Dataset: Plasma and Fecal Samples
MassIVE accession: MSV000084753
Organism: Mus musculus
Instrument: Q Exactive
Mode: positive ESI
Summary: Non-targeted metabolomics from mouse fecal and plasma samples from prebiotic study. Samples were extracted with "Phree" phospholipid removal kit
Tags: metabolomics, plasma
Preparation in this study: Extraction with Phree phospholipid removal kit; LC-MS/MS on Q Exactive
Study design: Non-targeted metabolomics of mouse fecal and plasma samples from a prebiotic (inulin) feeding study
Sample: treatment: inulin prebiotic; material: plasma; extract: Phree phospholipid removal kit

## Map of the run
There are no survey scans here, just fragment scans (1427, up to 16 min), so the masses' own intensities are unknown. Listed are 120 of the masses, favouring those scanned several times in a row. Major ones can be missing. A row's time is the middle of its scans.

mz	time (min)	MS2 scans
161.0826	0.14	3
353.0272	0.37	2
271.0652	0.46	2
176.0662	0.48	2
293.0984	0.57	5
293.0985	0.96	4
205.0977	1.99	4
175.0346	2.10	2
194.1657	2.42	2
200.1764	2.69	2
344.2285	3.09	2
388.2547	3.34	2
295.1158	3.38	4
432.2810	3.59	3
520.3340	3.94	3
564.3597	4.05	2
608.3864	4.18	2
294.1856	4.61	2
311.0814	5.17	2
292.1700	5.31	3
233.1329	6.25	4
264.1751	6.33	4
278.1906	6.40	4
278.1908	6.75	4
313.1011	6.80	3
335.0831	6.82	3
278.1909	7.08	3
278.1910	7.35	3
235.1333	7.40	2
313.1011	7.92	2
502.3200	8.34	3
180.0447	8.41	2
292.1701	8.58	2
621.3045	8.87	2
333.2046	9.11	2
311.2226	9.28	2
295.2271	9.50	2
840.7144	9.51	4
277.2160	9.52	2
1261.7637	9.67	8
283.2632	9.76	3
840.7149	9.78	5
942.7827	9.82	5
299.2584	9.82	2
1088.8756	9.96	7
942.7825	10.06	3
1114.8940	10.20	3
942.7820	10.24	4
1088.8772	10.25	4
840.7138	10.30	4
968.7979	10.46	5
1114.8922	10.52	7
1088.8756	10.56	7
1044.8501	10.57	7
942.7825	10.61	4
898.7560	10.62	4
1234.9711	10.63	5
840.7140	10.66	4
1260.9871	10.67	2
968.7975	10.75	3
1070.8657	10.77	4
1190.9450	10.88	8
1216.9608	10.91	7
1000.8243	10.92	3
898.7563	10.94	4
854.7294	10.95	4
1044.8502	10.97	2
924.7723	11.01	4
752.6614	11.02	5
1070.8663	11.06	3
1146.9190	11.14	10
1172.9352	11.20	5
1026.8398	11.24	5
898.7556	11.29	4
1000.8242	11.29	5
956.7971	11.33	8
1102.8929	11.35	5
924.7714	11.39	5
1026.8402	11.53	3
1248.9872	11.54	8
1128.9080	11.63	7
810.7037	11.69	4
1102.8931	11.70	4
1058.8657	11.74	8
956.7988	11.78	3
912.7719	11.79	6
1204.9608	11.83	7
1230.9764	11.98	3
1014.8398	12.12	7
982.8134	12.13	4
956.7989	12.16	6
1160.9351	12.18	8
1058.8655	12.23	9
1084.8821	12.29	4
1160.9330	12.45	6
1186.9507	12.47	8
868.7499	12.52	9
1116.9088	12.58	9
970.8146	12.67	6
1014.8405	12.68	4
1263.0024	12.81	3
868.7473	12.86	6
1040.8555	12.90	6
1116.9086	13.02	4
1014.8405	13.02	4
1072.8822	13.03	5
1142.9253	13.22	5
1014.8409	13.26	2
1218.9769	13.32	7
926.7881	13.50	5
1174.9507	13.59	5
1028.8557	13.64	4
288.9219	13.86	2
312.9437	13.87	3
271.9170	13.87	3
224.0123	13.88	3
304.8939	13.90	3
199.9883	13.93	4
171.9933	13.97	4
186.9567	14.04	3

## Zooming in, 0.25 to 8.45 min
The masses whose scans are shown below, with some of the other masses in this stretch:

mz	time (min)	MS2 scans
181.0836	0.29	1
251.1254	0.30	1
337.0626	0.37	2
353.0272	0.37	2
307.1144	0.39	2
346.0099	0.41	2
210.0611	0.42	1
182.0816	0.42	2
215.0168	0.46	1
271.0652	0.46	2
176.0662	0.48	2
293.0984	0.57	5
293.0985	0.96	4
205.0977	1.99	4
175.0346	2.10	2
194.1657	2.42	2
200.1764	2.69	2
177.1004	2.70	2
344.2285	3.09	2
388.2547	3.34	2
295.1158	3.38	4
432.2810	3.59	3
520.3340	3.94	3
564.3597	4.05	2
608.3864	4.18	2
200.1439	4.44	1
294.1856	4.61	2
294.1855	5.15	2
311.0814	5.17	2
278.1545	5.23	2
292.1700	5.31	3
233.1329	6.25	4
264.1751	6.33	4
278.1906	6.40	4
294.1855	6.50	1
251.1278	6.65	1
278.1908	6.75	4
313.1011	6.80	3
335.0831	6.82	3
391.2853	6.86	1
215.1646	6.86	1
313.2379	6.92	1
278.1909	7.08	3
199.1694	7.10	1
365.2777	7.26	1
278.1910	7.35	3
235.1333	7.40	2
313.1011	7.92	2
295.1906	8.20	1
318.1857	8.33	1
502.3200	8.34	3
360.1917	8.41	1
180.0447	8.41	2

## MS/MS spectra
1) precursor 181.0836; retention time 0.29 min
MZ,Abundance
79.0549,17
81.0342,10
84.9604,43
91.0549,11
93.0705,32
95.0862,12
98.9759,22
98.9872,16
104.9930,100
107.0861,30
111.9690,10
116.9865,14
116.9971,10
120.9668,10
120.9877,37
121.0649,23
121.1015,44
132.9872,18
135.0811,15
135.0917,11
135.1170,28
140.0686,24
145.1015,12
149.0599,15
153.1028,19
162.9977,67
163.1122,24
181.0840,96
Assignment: Ion formula probably C8H14NaO3+. This ion alone may not settle the call. Much of the strong signal is not assigned to this ion.

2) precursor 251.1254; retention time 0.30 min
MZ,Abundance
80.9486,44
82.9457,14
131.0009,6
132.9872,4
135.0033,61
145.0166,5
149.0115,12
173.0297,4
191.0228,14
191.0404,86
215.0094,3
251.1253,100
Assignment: Ion formula C12H20NaO4+; adduct and structure open. This ion alone may not settle the call. Much of the strong signal is not assigned to this ion.

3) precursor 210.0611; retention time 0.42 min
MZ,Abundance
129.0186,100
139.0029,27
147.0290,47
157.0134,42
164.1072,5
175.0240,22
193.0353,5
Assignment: [M+NH4]+, C6H8O7, O=C(O)CC(O)(CC(=O)O)C(=O)O, Citric acid [level 2].
Annotated peaks:
129.0186 = C5H5O4+
147.0290 = C5H7O5+ (CH5NO2 lost)
157.0134 = C6H5O5+ (2 H2O + NH3 lost)
175.0240 = C6H7O6+ (H2O + NH3 lost)
193.0353 = C6H9O7+ (NH3 lost)

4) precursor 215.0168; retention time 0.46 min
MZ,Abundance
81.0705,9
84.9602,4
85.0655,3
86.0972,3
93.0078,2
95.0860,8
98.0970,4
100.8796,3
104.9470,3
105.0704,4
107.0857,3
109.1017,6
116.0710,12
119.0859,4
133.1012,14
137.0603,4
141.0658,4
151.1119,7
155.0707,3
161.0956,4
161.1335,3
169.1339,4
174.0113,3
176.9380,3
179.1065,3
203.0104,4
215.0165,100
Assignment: Elutes with scan 3, and together they fit one molecule, C6H8O7, as [M+NH4]+ there and [M+Na]+ here. From this scan alone: Likely inorganic or metal-containing ion. A better scan would help confirm this. Confidence 0.78.

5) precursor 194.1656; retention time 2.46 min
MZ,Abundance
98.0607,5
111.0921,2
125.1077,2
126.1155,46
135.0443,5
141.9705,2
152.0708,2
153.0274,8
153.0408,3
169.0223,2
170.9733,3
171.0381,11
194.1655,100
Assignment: Ion formula probably C11H20N3+. This spectrum alone may not be enough to confirm it. Confidence 0.82.
Annotated peaks:
111.0921 = C6H11N2+ (C5H9N lost)
125.1077 = C7H13N2+ (C4H7N lost)
194.1655 = C11H20N3+ precursor

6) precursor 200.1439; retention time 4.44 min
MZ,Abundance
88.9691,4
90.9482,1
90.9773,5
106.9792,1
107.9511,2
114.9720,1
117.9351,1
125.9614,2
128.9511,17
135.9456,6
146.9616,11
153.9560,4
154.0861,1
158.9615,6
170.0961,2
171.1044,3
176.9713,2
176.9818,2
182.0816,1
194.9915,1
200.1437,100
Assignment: Likely inorganic or metal-containing ion. Confidence 0.80.

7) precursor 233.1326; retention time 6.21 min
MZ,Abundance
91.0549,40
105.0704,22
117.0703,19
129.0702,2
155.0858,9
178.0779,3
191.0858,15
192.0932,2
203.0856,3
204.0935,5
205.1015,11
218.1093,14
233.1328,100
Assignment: Ion formula C18H17+; adduct and structure open. Confidence 1.00.
Annotated peaks:
91.0549 = C7H7+
105.0704 = C8H9+
117.0703 = C9H9+
129.0702 = C10H9+
155.0858 = C12H11+ (C6H6 lost)
191.0858 = C15H11+ (C3H6 lost)
203.0856 = C16H11+ (C2H6 lost)
204.0935 = C16H12+•
205.1015 = C16H13+ (C2H4 lost)
218.1093 = C17H14+•
233.1328 = C18H17+ precursor

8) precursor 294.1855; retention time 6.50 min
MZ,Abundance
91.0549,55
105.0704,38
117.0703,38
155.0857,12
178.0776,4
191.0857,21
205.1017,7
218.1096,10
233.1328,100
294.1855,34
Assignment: Ion formula C20H24NO+; adduct and structure open. Confidence 1.00.
Annotated peaks:
91.0549 = C7H7+
105.0704 = C8H9+
117.0703 = C9H9+
155.0857 = C12H11+
191.0857 = C15H11+
205.1017 = C16H13+ (C4H11NO lost)
218.1096 = C17H14+•
233.1328 = C18H17+ (C2H7NO lost)
294.1855 = C20H24NO+ precursor

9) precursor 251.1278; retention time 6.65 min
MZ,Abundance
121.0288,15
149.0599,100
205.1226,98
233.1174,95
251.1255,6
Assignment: Likely formula C14H18O4 ([M+H]+, ion C14H19O4+). Confidence 1.00. Likely class: Organooxygen compounds.
Annotated peaks:
121.0288 = C7H5O2+
149.0599 = C9H9O2+
205.1226 = C13H17O2+ (CH2O2 lost)
233.1174 = C14H17O3+ (H2O lost)
251.1255 = C14H19O4+ precursor
Chance of each structure for C14H18O4 [M+H]+:
5-(4-ethoxyphenyl)-3-methyl-5-oxopentanoic acid, CCOc1ccc(C(=O)CC(C)CC(=O)O)cc1 0.22
6-(4-ethoxyphenyl)-6-oxohexanoic acid, CCOc1ccc(C(=O)CCCCC(=O)O)cc1 0.17
not listed 0.61

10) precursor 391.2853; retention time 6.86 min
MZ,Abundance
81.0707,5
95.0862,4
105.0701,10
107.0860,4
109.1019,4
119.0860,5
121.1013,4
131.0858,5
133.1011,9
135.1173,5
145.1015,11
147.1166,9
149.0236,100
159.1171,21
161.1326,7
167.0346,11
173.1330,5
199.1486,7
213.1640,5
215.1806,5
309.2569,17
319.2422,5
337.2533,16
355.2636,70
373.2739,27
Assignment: Ion formula C24H39O4+; adduct and structure open. Confidence 1.00.
Annotated peaks:
81.0707 = C6H9+
95.0862 = C7H11+
105.0701 = C8H9+
107.0860 = C8H11+
109.1019 = C8H13+
119.0860 = C9H11+
121.1013 = C9H13+
131.0858 = C10H11+
133.1011 = C10H13+
135.1173 = C10H15+
145.1015 = C11H13+
147.1166 = C11H15+
149.0236 = C8H5O3+
159.1171 = C12H15+
161.1326 = C12H17+
167.0346 = C8H7O4+
173.1330 = C13H17+
199.1486 = C15H19+
213.1640 = C16H21+
215.1806 = C16H23+
319.2422 = C24H31+
337.2533 = C24H33O+ (3 H2O lost)
355.2636 = C24H35O2+ (2 H2O lost)
373.2739 = C24H37O3+ (H2O lost)

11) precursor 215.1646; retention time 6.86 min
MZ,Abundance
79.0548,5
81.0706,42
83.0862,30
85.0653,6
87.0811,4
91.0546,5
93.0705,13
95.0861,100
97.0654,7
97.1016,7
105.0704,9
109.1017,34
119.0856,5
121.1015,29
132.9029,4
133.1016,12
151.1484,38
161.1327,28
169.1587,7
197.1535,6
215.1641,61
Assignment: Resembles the [M+H]+ spectrum of 3-Hydroxydecanoic acid (CCCCCCCC(O)CC(=O)O, m/z 189.1485); the precursor differs by +C2H2. Likely C12H22O3, observed as [M+H]+. The link is tentative.
Annotated peaks:
79.0548 = C6H7+
81.0706 = C6H9+
83.0862 = C6H11+
85.0653 = C5H9O+
87.0811 = C5H11O+
91.0546 = C7H7+
93.0705 = C7H9+
95.0861 = C7H11+
97.0654 = C6H9O+
97.1016 = C7H13+
105.0704 = C8H9+
109.1017 = C8H13+
119.0856 = C9H11+
121.1015 = C9H13+
133.1016 = C10H13+
161.1327 = C12H17+ (3 H2O lost)
215.1641 = C12H23O3+ precursor

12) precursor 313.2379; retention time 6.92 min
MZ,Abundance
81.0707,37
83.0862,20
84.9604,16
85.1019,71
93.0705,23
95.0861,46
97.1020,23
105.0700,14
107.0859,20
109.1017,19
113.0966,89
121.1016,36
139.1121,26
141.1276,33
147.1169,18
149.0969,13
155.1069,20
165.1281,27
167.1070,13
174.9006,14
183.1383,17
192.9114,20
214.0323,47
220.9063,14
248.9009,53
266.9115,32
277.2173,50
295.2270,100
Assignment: Ion formula C18H33O4+; adduct and structure open. Confidence 0.99.
Annotated peaks:
81.0707 = C6H9+
83.0862 = C6H11+
85.1019 = C6H13+
93.0705 = C7H9+
95.0861 = C7H11+
97.1020 = C7H13+
105.0700 = C8H9+
107.0859 = C8H11+
109.1017 = C8H13+
113.0966 = C7H13O+
121.1016 = C9H13+
139.1121 = C9H15O+
141.1276 = C9H17O+
147.1169 = C11H15+
149.0969 = C10H13O+
155.1069 = C9H15O2+
165.1281 = C11H17O+
167.1070 = C10H15O2+
183.1383 = C11H19O2+
277.2173 = C18H29O2+ (2 H2O lost)
295.2270 = C18H31O3+ (H2O lost)

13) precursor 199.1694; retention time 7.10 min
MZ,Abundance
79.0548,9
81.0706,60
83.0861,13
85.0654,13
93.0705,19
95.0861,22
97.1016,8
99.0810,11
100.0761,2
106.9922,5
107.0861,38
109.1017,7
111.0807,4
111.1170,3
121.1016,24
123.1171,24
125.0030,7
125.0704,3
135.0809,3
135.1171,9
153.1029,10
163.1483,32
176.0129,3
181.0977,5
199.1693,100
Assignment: Ion formula C12H23O2+; adduct and structure open. Confidence 1.00.
Annotated peaks:
79.0548 = C6H7+
81.0706 = C6H9+
83.0861 = C6H11+
85.0654 = C5H9O+
93.0705 = C7H9+
95.0861 = C7H11+
97.1016 = C7H13+
99.0810 = C6H11O+
107.0861 = C8H11+
109.1017 = C8H13+ (C4H10O2 lost)
111.0807 = C7H11O+ (C5H12O lost)
111.1170 = C8H15+ (C4H8O2 lost)
121.1016 = C9H13+
123.1171 = C9H15+ (C3H8O2 lost)
135.1171 = C10H15+
163.1483 = C12H19+ (2 H2O lost)
199.1693 = C12H23O2+ precursor

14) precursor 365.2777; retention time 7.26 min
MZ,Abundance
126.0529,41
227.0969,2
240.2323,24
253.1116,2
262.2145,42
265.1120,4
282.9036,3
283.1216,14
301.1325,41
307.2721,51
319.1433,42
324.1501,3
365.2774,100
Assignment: [M+Na]+ of C19H38N2O3: Lauramidopropyl betaine, CCCCCCCCCCCC(=O)NCCC[N+](C)(C)CC(=O)[O-], or an isomer much like it. Confidence 0.98.
Annotated peaks:
126.0529 = C4H9NNaO2+
240.2323 = C15H30NO+
262.2145 = C15H29NNaO+
307.2721 = C17H36N2NaO+ (C2H2O2 lost)
365.2774 = C19H38N2NaO3+ precursor

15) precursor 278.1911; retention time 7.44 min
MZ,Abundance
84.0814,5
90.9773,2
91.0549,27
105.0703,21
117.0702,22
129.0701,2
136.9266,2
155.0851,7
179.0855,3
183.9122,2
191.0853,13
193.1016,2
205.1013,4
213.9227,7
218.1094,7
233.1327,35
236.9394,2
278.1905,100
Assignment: Ion formula C20H24N+; adduct and structure open. Confidence 1.00. Likely class: Dibenzocycloheptenes.
Annotated peaks:
84.0814 = C5H10N+
91.0549 = C7H7+
105.0703 = C8H9+
117.0702 = C9H9+
129.0701 = C10H9+
155.0851 = C12H11+
179.0855 = C14H11+ (C6H13N lost)
191.0853 = C15H11+ (C5H13N lost)
193.1016 = C15H13+ (C5H11N lost)
205.1013 = C16H13+ (C4H11N lost)
218.1094 = C17H14+•
233.1327 = C18H17+ (C2H7N lost)
278.1905 = C20H24N+ precursor

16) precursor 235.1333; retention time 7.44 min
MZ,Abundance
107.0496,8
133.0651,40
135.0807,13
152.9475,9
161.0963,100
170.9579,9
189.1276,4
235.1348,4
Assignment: Ion formula C14H19O3+; adduct and structure open. Confidence 1.00.
Annotated peaks:
107.0496 = C7H7O+
133.0651 = C9H9O+
135.0807 = C9H11O+
161.0963 = C11H13O+ (C3H6O2 lost)
189.1276 = C13H17O+ (CH2O2 lost)
235.1348 = C14H19O3+ precursor

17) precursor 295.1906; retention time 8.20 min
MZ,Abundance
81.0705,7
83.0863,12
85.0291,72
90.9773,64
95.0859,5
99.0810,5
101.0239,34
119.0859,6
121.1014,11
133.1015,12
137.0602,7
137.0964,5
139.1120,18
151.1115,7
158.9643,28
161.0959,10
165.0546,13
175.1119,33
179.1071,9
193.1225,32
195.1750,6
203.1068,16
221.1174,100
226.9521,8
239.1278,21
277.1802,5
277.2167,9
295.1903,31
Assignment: Likely formula C17H26O4 ([M+H]+, ion C17H27O4+). Confidence 0.84.
Annotated peaks:
81.0705 = C6H9+
83.0863 = C6H11+
85.0291 = C4H5O2+
95.0859 = C7H11+
99.0810 = C6H11O+
101.0239 = C4H5O3+
119.0859 = C9H11+
121.1014 = C9H13+
133.1015 = C10H13+
137.0602 = C8H9O2+
137.0964 = C9H13O+
139.1120 = C9H15O+
151.1115 = C10H15O+
161.0959 = C11H13O+
165.0546 = C9H9O3+
175.1119 = C12H15O+
179.1071 = C11H15O2+
193.1225 = C12H17O2+
195.1750 = C13H23O+
221.1174 = C13H17O3+ (C4H10O lost)
239.1278 = C13H19O4+ (C4H8 lost)
277.1802 = C17H25O3+ (H2O lost)
295.1903 = C17H27O4+ precursor

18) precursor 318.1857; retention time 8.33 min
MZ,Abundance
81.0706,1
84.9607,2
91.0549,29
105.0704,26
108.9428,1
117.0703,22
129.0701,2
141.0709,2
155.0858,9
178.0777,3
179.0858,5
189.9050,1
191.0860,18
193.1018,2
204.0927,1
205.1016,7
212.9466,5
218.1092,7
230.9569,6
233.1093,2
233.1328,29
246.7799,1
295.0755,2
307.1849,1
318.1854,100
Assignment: Ion formula C22H24NO+; adduct and structure open. Confidence 0.99.
Annotated peaks:
81.0706 = C6H9+
91.0549 = C7H7+
105.0704 = C8H9+
117.0703 = C9H9+
129.0701 = C10H9+
141.0709 = C11H9+
155.0858 = C12H11+
178.0777 = C14H10+•
179.0858 = C14H11+
191.0860 = C15H11+
193.1018 = C15H13+
205.1016 = C16H13+
218.1092 = C17H14+•
233.1328 = C18H17+ (C4H7NO lost)
318.1854 = C22H24NO+ precursor

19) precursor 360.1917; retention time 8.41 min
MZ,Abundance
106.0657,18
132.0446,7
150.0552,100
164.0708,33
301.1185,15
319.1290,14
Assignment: Likely formula C19H22N2O4 ([M+NH4]+, ion C19H26N3O4+). Confidence 0.97. Likely class: Benzene and substituted derivatives.
Annotated peaks:
106.0657 = C7H8N+
132.0446 = C8H6NO+
150.0552 = C8H8NO2+
164.0708 = C9H10NO2+
301.1185 = C16H17N2O4+ (C3H9N lost)
Chance of each structure for C19H22N2O4 [M+NH4]+:
COC(=O)Nc1ccc(Cc2ccc(NC(=O)OC(C)C)cc2)cc1 (in silico) 0.21
CCCOC(=O)Nc1ccc(Cc2ccc(NC(=O)OC)cc2)cc1 0.05
not listed 0.74

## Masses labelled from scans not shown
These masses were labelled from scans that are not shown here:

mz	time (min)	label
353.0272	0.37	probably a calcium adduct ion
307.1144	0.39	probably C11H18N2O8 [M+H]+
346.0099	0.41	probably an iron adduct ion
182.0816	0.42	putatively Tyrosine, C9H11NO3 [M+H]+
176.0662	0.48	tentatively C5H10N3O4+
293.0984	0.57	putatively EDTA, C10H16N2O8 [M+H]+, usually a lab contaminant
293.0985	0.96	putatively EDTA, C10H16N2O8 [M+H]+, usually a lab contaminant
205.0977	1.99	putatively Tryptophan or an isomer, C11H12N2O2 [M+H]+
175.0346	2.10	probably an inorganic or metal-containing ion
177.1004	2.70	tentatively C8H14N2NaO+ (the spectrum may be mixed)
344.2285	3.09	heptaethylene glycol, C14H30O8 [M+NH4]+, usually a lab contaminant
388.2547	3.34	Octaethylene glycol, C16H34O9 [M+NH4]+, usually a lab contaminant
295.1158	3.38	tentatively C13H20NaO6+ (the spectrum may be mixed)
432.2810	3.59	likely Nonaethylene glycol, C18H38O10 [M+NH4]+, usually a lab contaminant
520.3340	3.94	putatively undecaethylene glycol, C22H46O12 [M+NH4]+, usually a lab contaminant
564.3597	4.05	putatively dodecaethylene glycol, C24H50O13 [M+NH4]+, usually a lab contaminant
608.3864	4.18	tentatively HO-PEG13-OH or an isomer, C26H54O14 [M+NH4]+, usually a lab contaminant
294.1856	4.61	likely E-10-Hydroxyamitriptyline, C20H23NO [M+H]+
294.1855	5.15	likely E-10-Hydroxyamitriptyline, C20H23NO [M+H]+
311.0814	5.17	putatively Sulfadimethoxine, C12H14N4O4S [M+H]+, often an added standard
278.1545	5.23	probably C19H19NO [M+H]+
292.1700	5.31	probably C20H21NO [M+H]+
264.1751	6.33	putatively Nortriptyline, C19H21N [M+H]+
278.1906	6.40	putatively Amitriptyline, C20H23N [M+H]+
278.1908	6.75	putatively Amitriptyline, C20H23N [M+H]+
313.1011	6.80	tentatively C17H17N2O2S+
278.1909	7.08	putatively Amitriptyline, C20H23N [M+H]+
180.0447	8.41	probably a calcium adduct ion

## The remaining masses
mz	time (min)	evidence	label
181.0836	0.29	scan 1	tentatively C8H14NaO3+ (the spectrum may be mixed)
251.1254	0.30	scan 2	probably C12H20NaO4+ (the spectrum may be mixed)
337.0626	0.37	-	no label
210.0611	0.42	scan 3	putatively Citric acid, C6H8O7 [M+NH4]+
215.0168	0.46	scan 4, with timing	probably [M+Na]+ of the molecule that gives 210.0611 (putatively Citric acid)
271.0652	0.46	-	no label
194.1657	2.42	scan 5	tentatively C11H20N3+
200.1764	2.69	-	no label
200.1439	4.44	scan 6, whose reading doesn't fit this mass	no label
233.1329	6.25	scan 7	C18H17+
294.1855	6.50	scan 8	C20H24NO+
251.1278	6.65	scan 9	probably C14H18O4 [M+H]+
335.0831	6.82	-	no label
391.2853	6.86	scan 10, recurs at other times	C24H39O4+ (perhaps background, or a peak's tail)
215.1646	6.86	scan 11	probably C12H22O3 [M+H]+
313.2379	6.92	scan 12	C18H33O4+
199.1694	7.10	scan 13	C12H23O2+
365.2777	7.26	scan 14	Lauramidopropyl betaine or an isomer, C19H38N2O3 [M+Na]+, usually a lab contaminant
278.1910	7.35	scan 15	C20H24N+
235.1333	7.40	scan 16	C14H19O3+
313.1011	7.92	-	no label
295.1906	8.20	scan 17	probably C17H26O4 [M+H]+
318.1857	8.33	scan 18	C22H24NO+
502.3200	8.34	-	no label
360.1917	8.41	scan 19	probably C19H22N2O4 [M+NH4]+

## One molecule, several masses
- At 0.42 min, 2 masses probably come from one molecule, putatively Citric acid (C6H8O7): 210.0611 [M+NH4]+ and 215.0168 [M+Na]+.